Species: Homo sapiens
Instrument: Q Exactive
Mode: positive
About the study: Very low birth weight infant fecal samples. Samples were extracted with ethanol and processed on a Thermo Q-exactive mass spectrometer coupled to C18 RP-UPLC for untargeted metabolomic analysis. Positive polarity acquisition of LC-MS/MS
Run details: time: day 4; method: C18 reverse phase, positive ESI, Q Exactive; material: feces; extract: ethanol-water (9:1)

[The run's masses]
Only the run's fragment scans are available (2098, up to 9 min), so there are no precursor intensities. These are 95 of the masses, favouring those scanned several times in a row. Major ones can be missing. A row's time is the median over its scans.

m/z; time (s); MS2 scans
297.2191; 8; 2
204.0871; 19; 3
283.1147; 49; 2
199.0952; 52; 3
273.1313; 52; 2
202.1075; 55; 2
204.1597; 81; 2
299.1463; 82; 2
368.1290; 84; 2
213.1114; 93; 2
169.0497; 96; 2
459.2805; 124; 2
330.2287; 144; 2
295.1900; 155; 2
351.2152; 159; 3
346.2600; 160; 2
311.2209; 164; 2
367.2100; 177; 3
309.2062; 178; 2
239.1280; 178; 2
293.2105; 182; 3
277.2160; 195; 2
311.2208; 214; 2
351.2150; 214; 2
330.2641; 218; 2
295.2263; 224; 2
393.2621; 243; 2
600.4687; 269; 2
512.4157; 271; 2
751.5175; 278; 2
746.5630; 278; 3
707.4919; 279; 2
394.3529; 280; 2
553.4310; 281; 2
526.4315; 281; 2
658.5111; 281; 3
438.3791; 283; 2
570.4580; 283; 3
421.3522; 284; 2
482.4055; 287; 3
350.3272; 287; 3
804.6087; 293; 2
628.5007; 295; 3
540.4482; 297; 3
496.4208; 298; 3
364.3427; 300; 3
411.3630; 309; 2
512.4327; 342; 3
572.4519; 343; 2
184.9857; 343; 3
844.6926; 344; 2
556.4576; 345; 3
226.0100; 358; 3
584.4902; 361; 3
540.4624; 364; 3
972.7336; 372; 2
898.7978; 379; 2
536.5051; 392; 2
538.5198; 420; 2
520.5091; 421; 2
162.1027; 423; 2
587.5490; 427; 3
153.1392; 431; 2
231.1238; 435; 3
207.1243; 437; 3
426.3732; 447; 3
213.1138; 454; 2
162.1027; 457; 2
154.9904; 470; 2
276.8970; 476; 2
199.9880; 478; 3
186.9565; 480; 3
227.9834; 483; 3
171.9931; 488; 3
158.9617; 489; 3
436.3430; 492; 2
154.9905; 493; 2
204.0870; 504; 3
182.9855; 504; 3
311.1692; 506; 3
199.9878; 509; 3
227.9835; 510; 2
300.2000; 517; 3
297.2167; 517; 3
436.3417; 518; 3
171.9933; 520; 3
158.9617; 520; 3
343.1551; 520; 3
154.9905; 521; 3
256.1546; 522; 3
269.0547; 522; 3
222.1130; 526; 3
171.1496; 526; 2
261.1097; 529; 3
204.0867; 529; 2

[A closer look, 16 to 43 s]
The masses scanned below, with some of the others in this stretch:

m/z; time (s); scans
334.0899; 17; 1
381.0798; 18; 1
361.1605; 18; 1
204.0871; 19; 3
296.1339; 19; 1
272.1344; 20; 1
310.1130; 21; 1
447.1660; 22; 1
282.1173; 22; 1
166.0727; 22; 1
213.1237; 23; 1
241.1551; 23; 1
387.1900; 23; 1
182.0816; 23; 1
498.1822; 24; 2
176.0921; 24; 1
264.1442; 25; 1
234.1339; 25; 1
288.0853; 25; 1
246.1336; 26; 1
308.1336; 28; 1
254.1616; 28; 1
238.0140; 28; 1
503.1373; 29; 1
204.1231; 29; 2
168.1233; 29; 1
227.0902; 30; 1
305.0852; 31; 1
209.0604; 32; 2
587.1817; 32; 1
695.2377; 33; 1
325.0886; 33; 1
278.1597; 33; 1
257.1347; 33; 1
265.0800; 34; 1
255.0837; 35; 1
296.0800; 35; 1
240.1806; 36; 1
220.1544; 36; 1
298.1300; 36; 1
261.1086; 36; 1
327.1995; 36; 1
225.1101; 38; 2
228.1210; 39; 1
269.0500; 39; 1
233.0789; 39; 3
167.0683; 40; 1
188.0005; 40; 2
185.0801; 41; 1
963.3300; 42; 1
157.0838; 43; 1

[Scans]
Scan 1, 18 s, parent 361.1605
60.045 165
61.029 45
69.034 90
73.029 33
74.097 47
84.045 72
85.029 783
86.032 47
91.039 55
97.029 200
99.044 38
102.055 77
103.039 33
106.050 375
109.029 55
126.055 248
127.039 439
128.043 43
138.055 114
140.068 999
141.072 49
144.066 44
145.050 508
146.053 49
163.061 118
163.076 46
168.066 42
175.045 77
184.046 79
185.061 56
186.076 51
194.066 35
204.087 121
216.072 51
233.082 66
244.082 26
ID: By mass alone: 106.050 C3H8NO3+, 102.055 C4H8NO2+, 91.039 C3H7O3+, 85.029 C4H5O2+, 84.045 C4H6NO+, 60.045 C2H6NO+.

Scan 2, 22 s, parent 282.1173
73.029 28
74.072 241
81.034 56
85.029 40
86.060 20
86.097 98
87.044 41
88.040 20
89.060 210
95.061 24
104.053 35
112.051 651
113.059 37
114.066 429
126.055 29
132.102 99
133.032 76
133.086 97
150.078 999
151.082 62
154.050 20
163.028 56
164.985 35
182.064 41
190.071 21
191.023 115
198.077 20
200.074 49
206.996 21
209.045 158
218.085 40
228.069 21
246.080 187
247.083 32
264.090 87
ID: Ion formula C11H16N5O4+; adduct and structure open. Likely class: Purine nucleosides.
Peak assignments:
150.078 C6H8N5+ loss of C5H8O4
133.086 C6H13O3+ loss of C5H3N5O
114.066 C4H8N3O+ loss of C7H8N2O3
112.051 C4H6N3O+ loss of C7H10N2O3
89.060 C4H9O2+ loss of C7H7N5O2
87.044 C4H7O2+ loss of C7H9N5O2
86.097 C5H12N+ loss of C6H4N4O4
85.029 C4H5O2+ loss of C7H11N5O2
81.034 C5H5O+

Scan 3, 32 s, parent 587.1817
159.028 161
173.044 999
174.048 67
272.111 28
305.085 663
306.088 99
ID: Tentative composition C22H28N8NaO10+.

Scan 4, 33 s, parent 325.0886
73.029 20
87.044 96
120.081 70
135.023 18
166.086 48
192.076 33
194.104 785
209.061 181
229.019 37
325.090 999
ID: Tentative composition C13H18NaO8+.

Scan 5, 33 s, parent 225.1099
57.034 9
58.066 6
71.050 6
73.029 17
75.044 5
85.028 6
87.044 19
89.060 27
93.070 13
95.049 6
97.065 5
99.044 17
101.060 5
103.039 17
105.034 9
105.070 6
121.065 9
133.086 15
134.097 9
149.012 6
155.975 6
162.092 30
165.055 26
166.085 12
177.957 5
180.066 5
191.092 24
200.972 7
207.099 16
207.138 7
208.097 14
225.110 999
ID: Likely formula C10H18O4 ([M+Na]+, ion C10H18NaO4+).
Peak assignments:
225.110 precursor
207.099 C10H16NaO3+ loss of H2O
133.086 C6H13O3+ loss of C4H5NaO
121.065 C8H9O+
105.070 C8H9+
105.034 C7H5O+
103.039 C4H7O3+ loss of C6H11NaO
101.060 C5H9O2+ loss of C5H9NaO2
99.044 C5H7O2+ loss of C5H11NaO2
97.065 C6H9O+ loss of C4H9NaO3
95.049 C6H7O+
93.070 C7H9+
89.060 C4H9O2+ loss of C6H9NaO2
87.044 C4H7O2+ loss of C6H11NaO2
85.028 C4H5O2+ loss of C6H13NaO2
75.044 C3H7O2+ loss of C7H11NaO2
73.029 C3H5O2+ loss of C7H13NaO2
71.050 C4H7O+ loss of C6H11NaO3
57.034 C3H5O+ loss of C7H13NaO3

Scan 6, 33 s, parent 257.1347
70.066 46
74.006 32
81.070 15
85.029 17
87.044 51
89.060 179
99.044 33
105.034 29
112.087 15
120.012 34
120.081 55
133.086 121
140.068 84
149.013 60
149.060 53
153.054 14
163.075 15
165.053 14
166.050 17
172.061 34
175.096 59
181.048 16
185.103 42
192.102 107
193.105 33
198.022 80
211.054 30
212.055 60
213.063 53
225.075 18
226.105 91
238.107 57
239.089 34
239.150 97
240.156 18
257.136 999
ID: By mass alone: 89.060 C4H9O2+, 87.044 C4H7O2+, 81.070 C6H9+.

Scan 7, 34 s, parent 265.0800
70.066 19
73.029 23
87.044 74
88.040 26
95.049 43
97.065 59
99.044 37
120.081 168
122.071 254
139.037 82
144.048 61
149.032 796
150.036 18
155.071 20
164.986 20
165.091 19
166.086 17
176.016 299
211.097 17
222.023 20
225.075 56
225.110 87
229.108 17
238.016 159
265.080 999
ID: [M+Na]+ of C10H14N2O5; best candidate, uncertain: Thymidine, Cc1cn(C2CC(O)C(CO)O2)c(=O)[nH]c1=O. Likely class: Pyrimidine nucleosides.
Possible structures for C10H14N2O5 [M+Na]+ (probability):
Thymidine, Cc1cn(C2CC(O)C(CO)O2)c(=O)[nH]c1=O: 0.69
Cc1cn(C2OCC(O)C2CO)c(=O)nc1O: 0.05
something else: 0.26
Peak assignments:
265.080 precursor
225.075 C9H14NaO5+ loss of CN2
149.032 C5H6N2NaO2+ loss of C5H8O3
139.037 C5H8NaO3+ loss of C5H6N2O2
120.081 C8H10N+ loss of C2H4NNaO5
99.044 C5H7O2+ loss of C5H7N2NaO3
97.065 C6H9O+ loss of C4H5N2NaO4
95.049 C6H7O+ loss of C4H7N2NaO4
87.044 C4H7O2+ loss of C6H7N2NaO3

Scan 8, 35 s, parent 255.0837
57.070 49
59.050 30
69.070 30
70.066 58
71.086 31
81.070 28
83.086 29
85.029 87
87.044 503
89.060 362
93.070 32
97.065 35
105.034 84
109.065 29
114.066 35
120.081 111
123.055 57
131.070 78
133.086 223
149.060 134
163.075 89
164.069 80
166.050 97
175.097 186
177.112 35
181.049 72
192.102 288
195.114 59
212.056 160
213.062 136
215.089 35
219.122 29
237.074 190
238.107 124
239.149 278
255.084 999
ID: Losses from the precursor: H2O to 237.074. By mass alone: 120.081 C8H10N+, 93.070 C7H9+, 89.060 C4H9O2+, 87.044 C4H7O2+, 85.029 C4H5O2+, 83.086 C6H11+, 81.070 C6H9+, 71.086 C5H11+, 69.070 C5H9+, 59.050 C3H7O+, 57.070 C4H9+.

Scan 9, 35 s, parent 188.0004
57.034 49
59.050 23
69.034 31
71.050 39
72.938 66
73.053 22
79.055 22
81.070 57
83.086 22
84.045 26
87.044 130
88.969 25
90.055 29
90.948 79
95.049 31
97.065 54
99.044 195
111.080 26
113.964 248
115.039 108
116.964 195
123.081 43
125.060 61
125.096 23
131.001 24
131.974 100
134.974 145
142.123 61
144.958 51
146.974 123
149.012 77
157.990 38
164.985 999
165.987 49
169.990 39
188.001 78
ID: Reads as inorganic or metal-containing ion.

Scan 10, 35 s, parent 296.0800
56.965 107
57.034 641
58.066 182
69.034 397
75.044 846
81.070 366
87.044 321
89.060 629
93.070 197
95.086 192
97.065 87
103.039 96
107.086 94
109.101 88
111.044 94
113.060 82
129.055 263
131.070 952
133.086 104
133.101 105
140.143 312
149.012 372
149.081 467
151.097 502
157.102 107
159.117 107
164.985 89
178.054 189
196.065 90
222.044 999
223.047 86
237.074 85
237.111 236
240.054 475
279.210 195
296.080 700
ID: Ranked ion formulas (unconfirmed): C10H18NO7S+ 0.56; C13H15ClN3O3+ 0.10. The first would be C10H17NO7S as [M+H]+. Under C10H18NO7S+: fragment formulas: 240.054 C7H14NO6S+, 222.044 C7H12NO5S+, 196.065 C6H14NO4S+, 178.054 C6H12NO3S+, 164.985 C4H5O5S+, 151.097 C6H15O4+, 149.081 C6H13O4+, 133.101 C10H13+, 133.086 C6H13O3+, 131.070 C6H11O3+, 129.055 C6H9O3+, 113.060 C6H9O2+, 111.044 C6H7O2+, 109.101 C8H13+, 107.086 C8H11+, 103.039 C4H7O3+, 97.065 C6H9O+, 95.086 C7H11+, 93.070 C7H9+, 89.060 C4H9O2+, 87.044 C4H7O2+, 81.070 C6H9+, 75.044 C3H7O2+, 69.034 C4H5O+, 58.066 C3H8N+, 57.034 C3H5O+.

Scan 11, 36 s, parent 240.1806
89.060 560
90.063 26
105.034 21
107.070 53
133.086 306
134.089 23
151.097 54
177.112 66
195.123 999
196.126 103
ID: [M+NH4]+ of C10H22O5, probably 3,6,9,12-Tetraoxatetradecan-1-ol, CCOCCOCCOCCOCCO. Likely class: Organooxygen compounds.
Possible structures for C10H22O5 [M+NH4]+ (probability):
3,6,9,12-Tetraoxatetradecan-1-ol, CCOCCOCCOCCOCCO: 0.73
something else: 0.27
Peak assignments:
195.123 C8H19O5+ loss of C2H7N
177.112 C8H17O4+
151.097 C6H15O4+ from *OCCOCCOCCO
107.070 C4H11O3+ from *OCCOCCO
89.060 C4H9O2+

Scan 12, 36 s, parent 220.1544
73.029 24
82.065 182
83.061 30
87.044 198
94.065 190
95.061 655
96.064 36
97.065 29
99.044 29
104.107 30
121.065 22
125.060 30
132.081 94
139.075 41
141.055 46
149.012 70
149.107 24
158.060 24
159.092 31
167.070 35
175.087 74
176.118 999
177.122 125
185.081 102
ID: Appears at about the same time as scan 5, and together they fit one molecule, C10H18O4, as [M+Na]+ there and [M+NH4]+ here. The ion is then C10H22NO4+.

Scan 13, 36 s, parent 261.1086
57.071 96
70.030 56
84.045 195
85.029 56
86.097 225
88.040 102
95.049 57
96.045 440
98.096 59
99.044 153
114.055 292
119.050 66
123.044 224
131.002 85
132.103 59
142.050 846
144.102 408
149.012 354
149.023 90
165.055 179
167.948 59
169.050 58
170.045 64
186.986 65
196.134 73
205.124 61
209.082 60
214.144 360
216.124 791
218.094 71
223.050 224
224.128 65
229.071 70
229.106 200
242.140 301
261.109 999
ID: Appears at about the same time as scan 11, and the two masses fit one molecule, C10H22O5, as [M+NH4]+ there and [M+K]+ here. Without that clue: By mass alone: 142.050 C6H8NO3+, 132.103 C6H14NO2+, 114.055 C5H8NO2+, 98.096 C6H12N+, 88.040 C3H6NO2+, 86.097 C5H12N+, 85.029 C4H5O2+, 84.045 C4H6NO+, 70.030 C3H4NO+, 57.071 C4H9+.

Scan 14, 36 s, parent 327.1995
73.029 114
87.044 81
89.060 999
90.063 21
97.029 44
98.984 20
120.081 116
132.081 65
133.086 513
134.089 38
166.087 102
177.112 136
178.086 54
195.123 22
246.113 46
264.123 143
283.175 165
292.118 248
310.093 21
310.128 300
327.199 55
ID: By mass alone: 120.081 C8H10N+, 89.060 C4H9O2+, 87.044 C4H7O2+, 73.029 C3H5O2+.

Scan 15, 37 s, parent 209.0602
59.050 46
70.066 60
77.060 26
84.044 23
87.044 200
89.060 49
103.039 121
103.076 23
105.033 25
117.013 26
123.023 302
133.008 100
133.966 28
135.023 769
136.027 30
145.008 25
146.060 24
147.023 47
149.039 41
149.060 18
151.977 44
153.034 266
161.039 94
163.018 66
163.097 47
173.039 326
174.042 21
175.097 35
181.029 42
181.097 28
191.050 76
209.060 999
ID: Tentative composition C14H9O2+. Possibly formed in the source.

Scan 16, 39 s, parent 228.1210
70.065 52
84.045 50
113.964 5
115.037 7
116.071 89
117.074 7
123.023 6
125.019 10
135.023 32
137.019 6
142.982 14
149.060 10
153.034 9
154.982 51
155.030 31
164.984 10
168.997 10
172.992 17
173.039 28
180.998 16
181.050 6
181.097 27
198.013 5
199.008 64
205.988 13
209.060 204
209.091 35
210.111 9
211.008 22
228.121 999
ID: Tentative composition C9H19NNaO4+.

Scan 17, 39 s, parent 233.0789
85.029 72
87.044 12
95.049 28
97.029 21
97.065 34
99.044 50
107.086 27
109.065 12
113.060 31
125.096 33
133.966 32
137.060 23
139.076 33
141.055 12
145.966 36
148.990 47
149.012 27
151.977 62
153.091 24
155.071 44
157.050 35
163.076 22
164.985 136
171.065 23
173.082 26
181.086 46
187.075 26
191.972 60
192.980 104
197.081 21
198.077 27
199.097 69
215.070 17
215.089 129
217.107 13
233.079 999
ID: Tentative composition C11H14NaO4+. This ion alone may not settle the call.

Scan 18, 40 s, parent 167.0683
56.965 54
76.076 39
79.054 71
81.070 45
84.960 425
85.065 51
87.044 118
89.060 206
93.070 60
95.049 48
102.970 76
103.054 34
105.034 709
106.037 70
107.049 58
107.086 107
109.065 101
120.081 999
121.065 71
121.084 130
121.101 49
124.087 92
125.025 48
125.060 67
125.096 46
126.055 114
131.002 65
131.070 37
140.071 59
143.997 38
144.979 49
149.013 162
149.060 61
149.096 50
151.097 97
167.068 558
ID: By mass alone: 89.060 C4H9O2+, 87.044 C4H7O2+.

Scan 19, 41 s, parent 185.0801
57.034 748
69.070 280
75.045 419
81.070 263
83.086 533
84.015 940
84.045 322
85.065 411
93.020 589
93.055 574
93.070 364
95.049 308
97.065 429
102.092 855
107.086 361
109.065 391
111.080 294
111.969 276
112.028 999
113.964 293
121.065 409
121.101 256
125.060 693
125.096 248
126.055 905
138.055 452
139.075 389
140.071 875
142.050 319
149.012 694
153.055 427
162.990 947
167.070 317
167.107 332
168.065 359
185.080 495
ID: Ion formula C9H13O4+; adduct and structure open. A better scan would help confirm this.

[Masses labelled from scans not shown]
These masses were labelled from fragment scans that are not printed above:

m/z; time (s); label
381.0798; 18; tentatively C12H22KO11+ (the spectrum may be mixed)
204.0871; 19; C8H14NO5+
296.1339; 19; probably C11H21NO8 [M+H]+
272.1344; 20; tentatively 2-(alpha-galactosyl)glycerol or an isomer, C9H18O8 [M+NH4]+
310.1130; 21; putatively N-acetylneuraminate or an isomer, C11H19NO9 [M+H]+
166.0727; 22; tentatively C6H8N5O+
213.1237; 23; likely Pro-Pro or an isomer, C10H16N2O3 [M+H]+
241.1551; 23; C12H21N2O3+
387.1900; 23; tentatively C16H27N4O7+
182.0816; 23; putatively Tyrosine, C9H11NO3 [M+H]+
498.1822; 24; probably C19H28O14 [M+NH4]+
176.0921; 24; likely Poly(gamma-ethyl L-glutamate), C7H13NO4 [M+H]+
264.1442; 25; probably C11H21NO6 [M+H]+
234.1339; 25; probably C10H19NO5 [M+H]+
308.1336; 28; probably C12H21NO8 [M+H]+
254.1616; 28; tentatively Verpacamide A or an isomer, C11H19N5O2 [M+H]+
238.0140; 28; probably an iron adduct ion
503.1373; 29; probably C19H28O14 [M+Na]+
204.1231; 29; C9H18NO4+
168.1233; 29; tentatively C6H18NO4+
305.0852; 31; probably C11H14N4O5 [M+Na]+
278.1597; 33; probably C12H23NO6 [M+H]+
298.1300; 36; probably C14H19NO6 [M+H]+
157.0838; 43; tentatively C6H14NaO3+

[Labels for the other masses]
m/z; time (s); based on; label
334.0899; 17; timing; probably [M+K]+ of the molecule that gives 296.1339 (C11H21NO8)
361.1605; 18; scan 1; unassigned
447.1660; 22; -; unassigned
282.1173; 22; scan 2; C11H16N5O4+
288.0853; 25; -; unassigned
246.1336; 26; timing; probably [M+H-H2O]+ of the molecule that gives 264.1442 (C11H21NO6)
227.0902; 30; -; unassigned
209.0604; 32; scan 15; tentatively C14H9O2+
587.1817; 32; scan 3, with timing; probably [2M+Na]+ of the molecule that gives 305.0852 (C11H14N4O5)
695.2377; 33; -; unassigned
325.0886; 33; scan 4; tentatively C13H18NaO8+
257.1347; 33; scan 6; unassigned
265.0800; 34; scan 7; tentatively Thymidine, C10H14N2O5 [M+Na]+
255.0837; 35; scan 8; unassigned
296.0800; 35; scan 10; unassigned
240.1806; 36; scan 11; likely 3,6,9,12-Tetraoxatetradecan-1-ol, C10H22O5 [M+NH4]+, usually a lab contaminant
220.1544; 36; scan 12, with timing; probably [M+NH4]+ of the molecule that gives 225.1101 (C10H18O4)
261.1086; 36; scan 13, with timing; probably [M+K]+ of the molecule that gives 240.1806 (likely 3,6,9,12-Tetraoxatetradecan-1-ol), usually a lab contaminant
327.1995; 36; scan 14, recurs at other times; unassigned (perhaps background, or a peak's tail)
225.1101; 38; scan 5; probably C10H18O4 [M+Na]+
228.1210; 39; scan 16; tentatively C9H19NNaO4+
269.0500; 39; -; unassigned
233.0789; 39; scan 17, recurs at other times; tentatively C11H14NaO4+ (perhaps background, or a peak's tail)
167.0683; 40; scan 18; unassigned
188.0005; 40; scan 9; probably an inorganic or metal-containing ion
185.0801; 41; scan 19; probably C9H13O4+
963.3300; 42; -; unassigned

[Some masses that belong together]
- At 19 s, 2 masses probably come from one molecule, C11H21NO8: 296.1339 [M+H]+ and 334.0899 [M+K]+.
- At 25 s, 2 masses probably come from one molecule, C11H21NO6: 264.1442 [M+H]+ and 246.1336 [M+H-H2O]+.
- At 31 s, 2 masses probably come from one molecule, C11H14N4O5: 305.0852 [M+Na]+ and 587.1817 [2M+Na]+.
- At 36 s, 2 masses probably come from one molecule, likely 3,6,9,12-Tetraoxatetradecan-1-ol (C10H22O5), usually a lab contaminant: 240.1806 [M+NH4]+ and 261.1086 [M+K]+.
- At 38 s, 2 masses probably come from one molecule, C10H18O4: 225.1101 [M+Na]+ and 220.1544 [M+NH4]+.